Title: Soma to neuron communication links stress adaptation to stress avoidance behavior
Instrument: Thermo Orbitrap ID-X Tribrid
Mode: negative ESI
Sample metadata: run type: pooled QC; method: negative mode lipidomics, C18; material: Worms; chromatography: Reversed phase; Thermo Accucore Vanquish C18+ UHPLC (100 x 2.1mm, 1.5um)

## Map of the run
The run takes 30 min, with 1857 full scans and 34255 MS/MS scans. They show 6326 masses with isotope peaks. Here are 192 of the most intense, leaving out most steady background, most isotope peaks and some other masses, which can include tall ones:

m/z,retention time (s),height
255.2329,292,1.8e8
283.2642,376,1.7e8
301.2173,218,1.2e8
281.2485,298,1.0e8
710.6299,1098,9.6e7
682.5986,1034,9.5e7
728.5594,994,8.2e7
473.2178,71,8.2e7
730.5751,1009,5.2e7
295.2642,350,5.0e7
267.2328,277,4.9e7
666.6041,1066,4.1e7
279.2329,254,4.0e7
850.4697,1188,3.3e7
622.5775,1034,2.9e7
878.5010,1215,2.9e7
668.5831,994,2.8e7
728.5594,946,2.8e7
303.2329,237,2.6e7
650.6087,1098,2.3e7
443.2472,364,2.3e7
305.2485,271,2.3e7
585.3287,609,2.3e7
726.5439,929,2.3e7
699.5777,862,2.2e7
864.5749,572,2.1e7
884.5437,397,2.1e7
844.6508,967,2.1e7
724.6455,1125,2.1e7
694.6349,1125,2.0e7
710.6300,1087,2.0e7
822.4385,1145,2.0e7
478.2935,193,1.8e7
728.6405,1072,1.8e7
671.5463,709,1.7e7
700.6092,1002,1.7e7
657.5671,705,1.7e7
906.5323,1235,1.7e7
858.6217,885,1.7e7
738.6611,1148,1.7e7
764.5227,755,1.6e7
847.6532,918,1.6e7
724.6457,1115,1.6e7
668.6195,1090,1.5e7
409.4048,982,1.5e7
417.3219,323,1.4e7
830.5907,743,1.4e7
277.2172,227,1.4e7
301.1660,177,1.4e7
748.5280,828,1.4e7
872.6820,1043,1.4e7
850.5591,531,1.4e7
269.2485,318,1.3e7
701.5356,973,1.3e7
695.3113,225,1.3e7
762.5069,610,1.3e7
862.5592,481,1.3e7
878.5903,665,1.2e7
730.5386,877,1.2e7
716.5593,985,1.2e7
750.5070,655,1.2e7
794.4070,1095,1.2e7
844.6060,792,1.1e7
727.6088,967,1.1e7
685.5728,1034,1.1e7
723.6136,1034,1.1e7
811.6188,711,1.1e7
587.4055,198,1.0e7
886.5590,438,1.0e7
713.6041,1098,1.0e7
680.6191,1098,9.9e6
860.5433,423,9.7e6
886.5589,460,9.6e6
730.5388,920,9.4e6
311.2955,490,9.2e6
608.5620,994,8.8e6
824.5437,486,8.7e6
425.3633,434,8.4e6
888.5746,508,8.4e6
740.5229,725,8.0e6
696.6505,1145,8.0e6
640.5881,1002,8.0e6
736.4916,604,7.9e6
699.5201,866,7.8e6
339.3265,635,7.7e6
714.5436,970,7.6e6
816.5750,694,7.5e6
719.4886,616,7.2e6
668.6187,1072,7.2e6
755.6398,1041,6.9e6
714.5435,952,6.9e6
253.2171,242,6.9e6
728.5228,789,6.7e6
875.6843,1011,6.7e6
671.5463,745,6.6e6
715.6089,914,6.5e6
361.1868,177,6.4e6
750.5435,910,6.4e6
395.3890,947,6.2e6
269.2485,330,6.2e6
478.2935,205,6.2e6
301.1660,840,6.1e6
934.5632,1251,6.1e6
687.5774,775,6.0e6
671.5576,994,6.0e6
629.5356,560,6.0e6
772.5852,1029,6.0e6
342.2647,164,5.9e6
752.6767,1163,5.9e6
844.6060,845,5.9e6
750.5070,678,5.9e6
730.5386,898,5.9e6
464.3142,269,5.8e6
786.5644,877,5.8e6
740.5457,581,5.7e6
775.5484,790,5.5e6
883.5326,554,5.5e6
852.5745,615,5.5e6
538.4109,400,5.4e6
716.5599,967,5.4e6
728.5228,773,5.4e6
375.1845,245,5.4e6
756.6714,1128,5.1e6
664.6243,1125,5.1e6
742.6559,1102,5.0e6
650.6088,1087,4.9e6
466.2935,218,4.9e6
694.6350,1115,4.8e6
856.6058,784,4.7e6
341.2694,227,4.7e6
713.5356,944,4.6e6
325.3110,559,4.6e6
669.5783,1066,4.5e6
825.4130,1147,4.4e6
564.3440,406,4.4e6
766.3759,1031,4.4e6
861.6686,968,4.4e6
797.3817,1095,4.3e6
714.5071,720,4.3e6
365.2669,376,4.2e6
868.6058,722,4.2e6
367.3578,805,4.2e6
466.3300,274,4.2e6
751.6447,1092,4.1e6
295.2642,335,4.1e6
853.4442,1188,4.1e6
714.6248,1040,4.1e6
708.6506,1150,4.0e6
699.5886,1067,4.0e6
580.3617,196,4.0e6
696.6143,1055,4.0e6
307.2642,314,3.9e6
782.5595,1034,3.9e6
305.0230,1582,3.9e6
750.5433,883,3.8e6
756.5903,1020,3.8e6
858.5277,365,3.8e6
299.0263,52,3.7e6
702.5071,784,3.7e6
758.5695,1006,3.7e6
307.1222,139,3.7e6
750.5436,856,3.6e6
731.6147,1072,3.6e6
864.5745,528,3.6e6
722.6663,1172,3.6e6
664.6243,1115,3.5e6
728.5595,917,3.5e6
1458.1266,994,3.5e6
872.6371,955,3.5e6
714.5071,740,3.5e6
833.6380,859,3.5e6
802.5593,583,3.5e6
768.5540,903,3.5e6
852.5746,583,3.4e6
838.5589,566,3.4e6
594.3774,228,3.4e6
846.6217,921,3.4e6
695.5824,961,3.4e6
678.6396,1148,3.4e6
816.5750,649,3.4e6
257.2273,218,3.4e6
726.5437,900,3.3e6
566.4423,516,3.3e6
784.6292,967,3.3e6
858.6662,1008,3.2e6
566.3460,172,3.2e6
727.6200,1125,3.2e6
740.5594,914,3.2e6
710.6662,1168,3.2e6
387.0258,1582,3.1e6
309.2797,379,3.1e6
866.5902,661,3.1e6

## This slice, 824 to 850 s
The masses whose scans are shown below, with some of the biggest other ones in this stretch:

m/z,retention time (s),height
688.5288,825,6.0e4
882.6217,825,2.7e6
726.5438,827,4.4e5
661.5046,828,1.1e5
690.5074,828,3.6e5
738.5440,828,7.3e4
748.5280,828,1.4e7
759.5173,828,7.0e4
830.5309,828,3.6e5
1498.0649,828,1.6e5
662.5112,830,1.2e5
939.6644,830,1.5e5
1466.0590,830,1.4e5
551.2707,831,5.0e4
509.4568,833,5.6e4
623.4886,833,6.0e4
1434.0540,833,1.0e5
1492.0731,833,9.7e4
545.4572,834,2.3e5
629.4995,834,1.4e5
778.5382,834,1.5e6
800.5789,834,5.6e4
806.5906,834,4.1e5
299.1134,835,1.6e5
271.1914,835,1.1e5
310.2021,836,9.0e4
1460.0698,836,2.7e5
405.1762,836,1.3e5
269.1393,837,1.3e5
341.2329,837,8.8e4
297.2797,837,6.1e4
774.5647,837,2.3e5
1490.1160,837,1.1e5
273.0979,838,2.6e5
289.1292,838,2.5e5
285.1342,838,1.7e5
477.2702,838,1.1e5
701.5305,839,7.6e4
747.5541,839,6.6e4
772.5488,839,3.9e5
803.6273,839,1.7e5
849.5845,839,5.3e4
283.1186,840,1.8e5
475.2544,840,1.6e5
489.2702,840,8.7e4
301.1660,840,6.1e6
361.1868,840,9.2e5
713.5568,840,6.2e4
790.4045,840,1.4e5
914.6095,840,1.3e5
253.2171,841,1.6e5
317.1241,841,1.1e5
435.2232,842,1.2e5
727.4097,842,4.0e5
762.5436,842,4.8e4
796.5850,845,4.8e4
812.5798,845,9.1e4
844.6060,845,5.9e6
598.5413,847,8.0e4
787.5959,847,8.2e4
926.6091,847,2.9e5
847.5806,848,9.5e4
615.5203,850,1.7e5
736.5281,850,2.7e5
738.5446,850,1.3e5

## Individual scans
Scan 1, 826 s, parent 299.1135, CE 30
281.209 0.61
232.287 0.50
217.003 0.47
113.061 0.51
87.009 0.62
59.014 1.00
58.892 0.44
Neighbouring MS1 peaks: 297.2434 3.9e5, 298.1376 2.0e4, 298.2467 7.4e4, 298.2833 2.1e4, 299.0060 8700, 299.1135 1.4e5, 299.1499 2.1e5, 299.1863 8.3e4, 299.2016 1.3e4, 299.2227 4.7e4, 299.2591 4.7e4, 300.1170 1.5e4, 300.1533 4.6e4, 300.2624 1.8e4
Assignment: Ion formula probably C14H19O7-. This scan alone may not settle the call. Estimated probability 0.88. The spectrum may be mixed.

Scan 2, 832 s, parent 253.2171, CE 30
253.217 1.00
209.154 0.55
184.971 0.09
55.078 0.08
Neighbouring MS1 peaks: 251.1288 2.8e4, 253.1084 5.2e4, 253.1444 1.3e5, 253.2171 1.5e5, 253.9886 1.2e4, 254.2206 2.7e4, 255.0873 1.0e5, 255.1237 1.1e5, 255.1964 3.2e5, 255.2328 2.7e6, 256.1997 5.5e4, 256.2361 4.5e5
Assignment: Composition C16H29O2-; not identified further. May be an in-source fragment. Estimated probability 1.00.

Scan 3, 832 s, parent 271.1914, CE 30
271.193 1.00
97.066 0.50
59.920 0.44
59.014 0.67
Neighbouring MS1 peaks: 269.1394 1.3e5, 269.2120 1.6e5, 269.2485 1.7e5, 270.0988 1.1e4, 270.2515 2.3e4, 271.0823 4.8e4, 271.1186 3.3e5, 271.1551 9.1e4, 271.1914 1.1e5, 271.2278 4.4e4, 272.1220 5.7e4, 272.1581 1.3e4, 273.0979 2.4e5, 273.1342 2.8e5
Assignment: Assigned product ions: 97.066 C6H9O-, 59.014 C2H3O2-. Composition C15H27O4-; not identified further. Estimated probability 0.98.

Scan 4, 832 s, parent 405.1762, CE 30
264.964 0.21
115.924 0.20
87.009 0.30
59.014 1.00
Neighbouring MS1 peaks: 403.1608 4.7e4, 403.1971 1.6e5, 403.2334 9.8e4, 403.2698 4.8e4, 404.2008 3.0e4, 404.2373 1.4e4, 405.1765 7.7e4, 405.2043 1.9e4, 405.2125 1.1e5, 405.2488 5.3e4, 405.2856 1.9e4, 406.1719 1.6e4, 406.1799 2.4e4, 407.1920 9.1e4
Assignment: Composition C18H29O10-; not identified further. Estimated probability 0.90.

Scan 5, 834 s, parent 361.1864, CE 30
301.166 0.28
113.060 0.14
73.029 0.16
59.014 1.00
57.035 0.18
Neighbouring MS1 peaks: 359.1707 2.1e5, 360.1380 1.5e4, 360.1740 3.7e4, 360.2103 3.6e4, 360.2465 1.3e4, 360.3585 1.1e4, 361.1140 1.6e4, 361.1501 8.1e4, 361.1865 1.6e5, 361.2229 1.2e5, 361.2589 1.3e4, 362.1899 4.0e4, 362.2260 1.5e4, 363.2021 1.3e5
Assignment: Assigned ions: 301.166 C15H25O6-, 73.029 C3H5O2-, 59.014 C2H3O2-, 57.035 C3H5O-. Composition C17H29O8-; not identified further. Estimated probability 0.99.

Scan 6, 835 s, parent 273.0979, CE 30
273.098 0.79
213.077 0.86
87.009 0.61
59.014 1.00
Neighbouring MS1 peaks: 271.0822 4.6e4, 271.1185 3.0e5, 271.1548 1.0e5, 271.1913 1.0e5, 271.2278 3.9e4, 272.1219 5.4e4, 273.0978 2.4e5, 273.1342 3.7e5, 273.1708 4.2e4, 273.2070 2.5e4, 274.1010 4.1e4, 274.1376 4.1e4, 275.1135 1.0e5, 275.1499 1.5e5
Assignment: Peaks explained: 213.077 C10H13O5-, 87.009 C3H3O3-, 59.014 C2H3O2-. Composition C12H17O7-; not identified further. Estimated probability 0.99.

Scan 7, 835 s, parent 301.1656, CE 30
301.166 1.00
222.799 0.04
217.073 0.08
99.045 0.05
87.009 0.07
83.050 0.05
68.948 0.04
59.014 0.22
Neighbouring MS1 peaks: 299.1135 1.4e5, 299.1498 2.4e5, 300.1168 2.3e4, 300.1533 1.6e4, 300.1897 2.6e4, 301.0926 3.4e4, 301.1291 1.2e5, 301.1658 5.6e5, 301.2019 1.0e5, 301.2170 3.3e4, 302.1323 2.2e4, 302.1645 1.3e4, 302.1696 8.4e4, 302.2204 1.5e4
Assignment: Composition C15H25O6-; not identified further. Estimated probability 1.00.

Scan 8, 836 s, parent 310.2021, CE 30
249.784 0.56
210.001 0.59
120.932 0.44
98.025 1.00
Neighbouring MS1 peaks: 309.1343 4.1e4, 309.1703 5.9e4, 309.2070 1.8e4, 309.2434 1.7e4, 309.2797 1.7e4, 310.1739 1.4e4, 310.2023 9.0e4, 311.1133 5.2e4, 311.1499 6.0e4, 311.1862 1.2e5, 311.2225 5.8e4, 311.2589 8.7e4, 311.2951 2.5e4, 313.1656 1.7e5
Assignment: Ion formula probably C17H28NO4-. Much of the strong signal is not assigned to this ion.

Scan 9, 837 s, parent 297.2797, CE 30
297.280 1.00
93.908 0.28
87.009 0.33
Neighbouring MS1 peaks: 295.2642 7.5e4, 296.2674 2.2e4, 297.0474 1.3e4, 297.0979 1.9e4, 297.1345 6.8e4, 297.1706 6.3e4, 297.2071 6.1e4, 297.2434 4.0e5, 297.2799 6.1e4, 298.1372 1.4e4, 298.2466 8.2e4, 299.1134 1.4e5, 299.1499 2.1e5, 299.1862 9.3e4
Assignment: Ion formula probably C19H37O2-. May be an in-source fragment. The spectrum may be mixed.

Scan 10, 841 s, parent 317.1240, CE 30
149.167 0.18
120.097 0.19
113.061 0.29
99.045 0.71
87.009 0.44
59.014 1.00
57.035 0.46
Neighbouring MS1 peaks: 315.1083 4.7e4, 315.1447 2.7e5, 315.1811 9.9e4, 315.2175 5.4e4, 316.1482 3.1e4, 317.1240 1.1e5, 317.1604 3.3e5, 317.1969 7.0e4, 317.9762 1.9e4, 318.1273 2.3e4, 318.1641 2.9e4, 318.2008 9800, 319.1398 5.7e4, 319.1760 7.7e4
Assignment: Ion formula probably C14H21O8-. Estimated probability 0.57. The spectrum may be mixed.

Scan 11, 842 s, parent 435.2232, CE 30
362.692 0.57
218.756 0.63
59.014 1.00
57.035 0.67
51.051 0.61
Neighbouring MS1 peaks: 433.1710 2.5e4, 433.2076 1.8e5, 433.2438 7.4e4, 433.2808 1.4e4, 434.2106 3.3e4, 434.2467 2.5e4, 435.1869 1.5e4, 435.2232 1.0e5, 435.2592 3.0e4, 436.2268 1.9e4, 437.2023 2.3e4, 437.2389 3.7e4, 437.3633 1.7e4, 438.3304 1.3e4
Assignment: Ion formula probably C20H35O10-. This scan alone may not settle the call. Much of the strong signal is not assigned to this ion.

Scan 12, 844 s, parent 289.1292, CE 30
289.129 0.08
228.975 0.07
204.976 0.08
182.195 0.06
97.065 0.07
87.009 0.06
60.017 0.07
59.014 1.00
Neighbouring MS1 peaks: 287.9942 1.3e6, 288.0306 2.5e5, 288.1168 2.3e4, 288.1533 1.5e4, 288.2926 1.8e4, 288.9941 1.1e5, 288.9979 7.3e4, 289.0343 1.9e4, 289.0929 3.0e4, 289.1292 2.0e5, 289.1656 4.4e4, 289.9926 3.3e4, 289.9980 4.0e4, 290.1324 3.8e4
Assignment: Ion formula probably C13H21O7-. This scan alone may not settle the call. Estimated probability 0.79. The spectrum may be mixed.

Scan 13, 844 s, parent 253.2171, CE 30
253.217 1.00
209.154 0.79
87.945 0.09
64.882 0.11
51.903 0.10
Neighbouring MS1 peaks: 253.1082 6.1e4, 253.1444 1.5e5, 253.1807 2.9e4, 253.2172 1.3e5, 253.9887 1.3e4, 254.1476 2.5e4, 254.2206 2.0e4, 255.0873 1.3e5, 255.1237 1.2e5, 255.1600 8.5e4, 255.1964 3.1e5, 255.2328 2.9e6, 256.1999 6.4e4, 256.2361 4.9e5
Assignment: C16H29O2-; most likely C16H30O2 as [M-H]-. No structure assigned. Estimated probability 0.73. The spectrum may be mixed.

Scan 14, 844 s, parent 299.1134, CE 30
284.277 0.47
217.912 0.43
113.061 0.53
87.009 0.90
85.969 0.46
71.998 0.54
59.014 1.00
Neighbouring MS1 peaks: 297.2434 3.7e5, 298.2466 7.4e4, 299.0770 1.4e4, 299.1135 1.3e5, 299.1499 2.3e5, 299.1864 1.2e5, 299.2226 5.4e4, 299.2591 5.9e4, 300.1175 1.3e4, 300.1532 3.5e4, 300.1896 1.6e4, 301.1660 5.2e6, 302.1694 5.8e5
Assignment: Composition C14H19O7-; not identified further. This scan alone may not settle the call. Estimated probability 0.94. The spectrum may be mixed.

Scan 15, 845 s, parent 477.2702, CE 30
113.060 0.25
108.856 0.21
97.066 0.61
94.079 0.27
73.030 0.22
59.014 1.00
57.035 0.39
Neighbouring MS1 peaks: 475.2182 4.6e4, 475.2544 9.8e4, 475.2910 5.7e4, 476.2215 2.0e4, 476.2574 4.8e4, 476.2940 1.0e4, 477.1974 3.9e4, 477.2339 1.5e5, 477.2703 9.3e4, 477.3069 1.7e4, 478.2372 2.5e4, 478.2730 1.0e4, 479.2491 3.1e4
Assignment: Ion formula probably C23H41O10-. Another ion of the same compound would help confirm this. Estimated probability 0.68. The spectrum may be mixed.

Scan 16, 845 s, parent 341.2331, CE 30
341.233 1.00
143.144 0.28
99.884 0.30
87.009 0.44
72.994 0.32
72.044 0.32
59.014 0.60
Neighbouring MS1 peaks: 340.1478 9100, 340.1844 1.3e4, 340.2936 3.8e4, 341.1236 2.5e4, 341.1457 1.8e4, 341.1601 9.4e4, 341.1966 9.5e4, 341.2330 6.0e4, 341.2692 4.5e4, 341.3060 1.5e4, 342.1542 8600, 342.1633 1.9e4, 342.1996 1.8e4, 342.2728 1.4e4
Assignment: Ion formula probably C19H33O5-. Estimated probability 0.59. The spectrum may be mixed.

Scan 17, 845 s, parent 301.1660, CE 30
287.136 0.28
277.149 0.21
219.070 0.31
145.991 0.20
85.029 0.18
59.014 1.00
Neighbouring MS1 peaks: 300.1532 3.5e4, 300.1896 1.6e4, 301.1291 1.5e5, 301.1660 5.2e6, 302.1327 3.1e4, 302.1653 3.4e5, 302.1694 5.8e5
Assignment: Unknown.

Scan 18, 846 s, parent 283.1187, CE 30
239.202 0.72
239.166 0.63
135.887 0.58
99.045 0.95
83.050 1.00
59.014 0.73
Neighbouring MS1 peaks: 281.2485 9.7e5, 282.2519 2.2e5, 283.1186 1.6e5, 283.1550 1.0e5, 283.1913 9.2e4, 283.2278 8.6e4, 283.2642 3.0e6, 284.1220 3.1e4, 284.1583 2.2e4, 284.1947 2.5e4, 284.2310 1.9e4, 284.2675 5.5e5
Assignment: Ion formula probably C14H19O6-. This scan alone may not settle the call. Estimated probability 0.88. The spectrum may be mixed.

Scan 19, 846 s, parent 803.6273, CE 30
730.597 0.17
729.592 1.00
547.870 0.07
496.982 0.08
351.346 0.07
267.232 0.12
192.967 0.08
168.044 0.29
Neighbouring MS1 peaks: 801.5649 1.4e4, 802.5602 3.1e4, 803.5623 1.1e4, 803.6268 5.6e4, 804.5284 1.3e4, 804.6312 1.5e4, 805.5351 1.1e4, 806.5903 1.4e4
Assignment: Fragments: 729.592 C41H82N2O6P-, 267.232 C17H31O2-, 168.044 C4H11NO4P-. C44H88N2O8P-; most likely C42H85N2O6P as [M+CH3COO]-. No structure assigned. Estimated probability 0.72.

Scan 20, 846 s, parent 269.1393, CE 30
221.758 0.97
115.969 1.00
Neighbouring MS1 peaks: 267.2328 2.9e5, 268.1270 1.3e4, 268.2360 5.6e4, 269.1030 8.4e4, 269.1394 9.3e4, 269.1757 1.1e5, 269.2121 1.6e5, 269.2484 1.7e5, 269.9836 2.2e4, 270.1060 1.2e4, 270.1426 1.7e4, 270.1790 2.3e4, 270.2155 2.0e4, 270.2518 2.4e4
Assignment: Ion formula probably C14H21O5-. This scan alone may not settle the call. The spectrum may be mixed.

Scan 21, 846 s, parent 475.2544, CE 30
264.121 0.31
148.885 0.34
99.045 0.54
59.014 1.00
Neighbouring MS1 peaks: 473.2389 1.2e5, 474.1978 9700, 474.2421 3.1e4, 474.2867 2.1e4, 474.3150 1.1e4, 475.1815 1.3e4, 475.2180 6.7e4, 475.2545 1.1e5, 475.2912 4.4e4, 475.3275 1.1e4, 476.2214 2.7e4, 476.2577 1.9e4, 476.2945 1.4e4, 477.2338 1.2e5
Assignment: Composition C23H39O10-; not identified further. This scan alone may not settle the call. Estimated probability 0.92. The spectrum may be mixed.

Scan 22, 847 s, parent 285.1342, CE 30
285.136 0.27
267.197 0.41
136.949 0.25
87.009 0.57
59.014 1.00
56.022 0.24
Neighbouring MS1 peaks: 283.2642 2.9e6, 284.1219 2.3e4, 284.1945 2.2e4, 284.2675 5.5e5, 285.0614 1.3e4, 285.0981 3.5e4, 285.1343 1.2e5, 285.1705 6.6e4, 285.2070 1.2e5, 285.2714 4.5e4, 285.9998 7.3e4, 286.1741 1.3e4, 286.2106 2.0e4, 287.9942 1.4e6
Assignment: Ion formula probably C14H21O6-. Estimated probability 0.81. The spectrum may be mixed.

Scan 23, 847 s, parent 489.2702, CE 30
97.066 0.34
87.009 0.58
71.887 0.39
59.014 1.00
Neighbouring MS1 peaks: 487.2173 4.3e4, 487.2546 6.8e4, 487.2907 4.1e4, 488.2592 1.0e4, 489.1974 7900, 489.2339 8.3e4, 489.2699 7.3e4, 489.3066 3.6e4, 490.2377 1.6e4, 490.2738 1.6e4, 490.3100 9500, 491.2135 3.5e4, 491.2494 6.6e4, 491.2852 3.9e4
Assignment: Ion formula probably C24H41O10-. This scan alone may not settle the call. Estimated probability 0.73. The spectrum may be mixed.

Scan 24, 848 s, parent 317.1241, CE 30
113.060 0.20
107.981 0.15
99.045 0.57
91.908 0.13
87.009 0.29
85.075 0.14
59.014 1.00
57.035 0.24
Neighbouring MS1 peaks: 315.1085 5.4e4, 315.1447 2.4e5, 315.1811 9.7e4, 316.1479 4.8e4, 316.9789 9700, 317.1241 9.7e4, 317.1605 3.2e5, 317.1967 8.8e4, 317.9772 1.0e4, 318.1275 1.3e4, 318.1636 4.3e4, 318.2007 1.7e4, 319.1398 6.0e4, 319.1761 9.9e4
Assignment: Ion formula probably C14H21O8-. Estimated probability 0.57. The spectrum may be mixed.

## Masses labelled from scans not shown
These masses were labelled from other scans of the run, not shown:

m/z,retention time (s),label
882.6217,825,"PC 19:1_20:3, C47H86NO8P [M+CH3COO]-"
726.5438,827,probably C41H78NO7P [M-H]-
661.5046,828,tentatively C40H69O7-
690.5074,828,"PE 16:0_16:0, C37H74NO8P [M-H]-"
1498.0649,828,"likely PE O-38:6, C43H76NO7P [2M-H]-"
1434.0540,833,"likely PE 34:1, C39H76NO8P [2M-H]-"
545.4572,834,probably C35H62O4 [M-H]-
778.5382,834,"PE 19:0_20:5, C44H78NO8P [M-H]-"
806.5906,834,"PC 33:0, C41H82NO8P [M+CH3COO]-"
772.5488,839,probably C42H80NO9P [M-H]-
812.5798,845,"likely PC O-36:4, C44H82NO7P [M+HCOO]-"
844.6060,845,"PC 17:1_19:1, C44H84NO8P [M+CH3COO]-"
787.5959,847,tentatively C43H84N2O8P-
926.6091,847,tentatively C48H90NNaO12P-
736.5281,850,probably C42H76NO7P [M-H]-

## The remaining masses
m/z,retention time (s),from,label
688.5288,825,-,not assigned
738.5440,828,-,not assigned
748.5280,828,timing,probably [M-H]- of the molecule that gives 1498.0649 (likely PE O-38:6)
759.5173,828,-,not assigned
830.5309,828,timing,probably [M-H+CH3COONa]- of the molecule that gives 1498.0649 (likely PE O-38:6)
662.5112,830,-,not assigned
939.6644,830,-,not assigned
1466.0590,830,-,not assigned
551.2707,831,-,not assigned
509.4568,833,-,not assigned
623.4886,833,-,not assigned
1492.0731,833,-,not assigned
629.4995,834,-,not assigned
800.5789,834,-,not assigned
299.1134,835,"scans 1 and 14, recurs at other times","tentatively C14H19O7- (the spectrum may be mixed) (perhaps background, or a peak's tail)"
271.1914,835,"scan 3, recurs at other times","C15H27O4- (perhaps background, or a peak's tail)"
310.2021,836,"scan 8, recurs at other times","tentatively C17H28NO4- (the spectrum may be mixed) (perhaps background, or a peak's tail)"
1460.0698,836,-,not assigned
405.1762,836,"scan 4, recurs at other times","C18H29O10- (perhaps background, or a peak's tail)"
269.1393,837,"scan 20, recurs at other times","tentatively C14H21O5- (the spectrum may be mixed) (perhaps background, or a peak's tail)"
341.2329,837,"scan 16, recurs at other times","tentatively C19H33O5- (the spectrum may be mixed) (perhaps background, or a peak's tail)"
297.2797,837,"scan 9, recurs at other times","tentatively C19H37O2- (the spectrum may be mixed) (perhaps background, or a peak's tail)"
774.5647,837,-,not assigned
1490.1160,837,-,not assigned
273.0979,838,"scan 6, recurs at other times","C12H17O7- (perhaps background, or a peak's tail)"
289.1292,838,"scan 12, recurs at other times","tentatively C13H21O7- (the spectrum may be mixed) (perhaps background, or a peak's tail)"
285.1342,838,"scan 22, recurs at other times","tentatively C14H21O6- (the spectrum may be mixed) (perhaps background, or a peak's tail)"
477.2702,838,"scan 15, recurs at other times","tentatively C23H41O10- (the spectrum may be mixed) (perhaps background, or a peak's tail)"
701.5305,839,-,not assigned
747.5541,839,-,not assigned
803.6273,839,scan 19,probably C42H85N2O6P [M+CH3COO]-
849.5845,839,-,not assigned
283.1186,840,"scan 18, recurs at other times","tentatively C14H19O6- (the spectrum may be mixed) (perhaps background, or a peak's tail)"
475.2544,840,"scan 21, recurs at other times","probably C23H39O10- (the spectrum may be mixed) (perhaps background, or a peak's tail)"
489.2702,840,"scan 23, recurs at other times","tentatively C24H41O10- (the spectrum may be mixed) (perhaps background, or a peak's tail)"
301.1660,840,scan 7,C15H25O6-
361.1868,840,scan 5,C17H29O8-
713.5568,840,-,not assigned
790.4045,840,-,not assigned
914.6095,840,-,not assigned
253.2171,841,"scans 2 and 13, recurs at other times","probably C16H30O2 [M-H]- (the spectrum may be mixed) (perhaps background, or a peak's tail)"
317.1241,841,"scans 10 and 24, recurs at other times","tentatively C14H21O8- (the spectrum may be mixed) (perhaps background, or a peak's tail)"
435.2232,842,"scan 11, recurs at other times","tentatively C20H35O10- (the spectrum may be mixed) (perhaps background, or a peak's tail)"
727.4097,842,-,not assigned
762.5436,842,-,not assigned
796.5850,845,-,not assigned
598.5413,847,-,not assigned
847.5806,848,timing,probably [M+NO3]- of the molecule that gives 844.6060 (PC 17:1_19:1)
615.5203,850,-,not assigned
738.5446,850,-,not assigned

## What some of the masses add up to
- At 828 s, 3 masses probably come from one molecule, likely PE O-38:6 (C43H76NO7P): 1498.0649 [2M-H]-, 748.5280 [M-H]- and 830.5309 [M-H+CH3COONa]-.
- At 845 s, 2 masses probably come from one molecule, PC 17:1_19:1 (C44H84NO8P): 844.6060 [M+CH3COO]- and 847.5806 [M+NO3]-.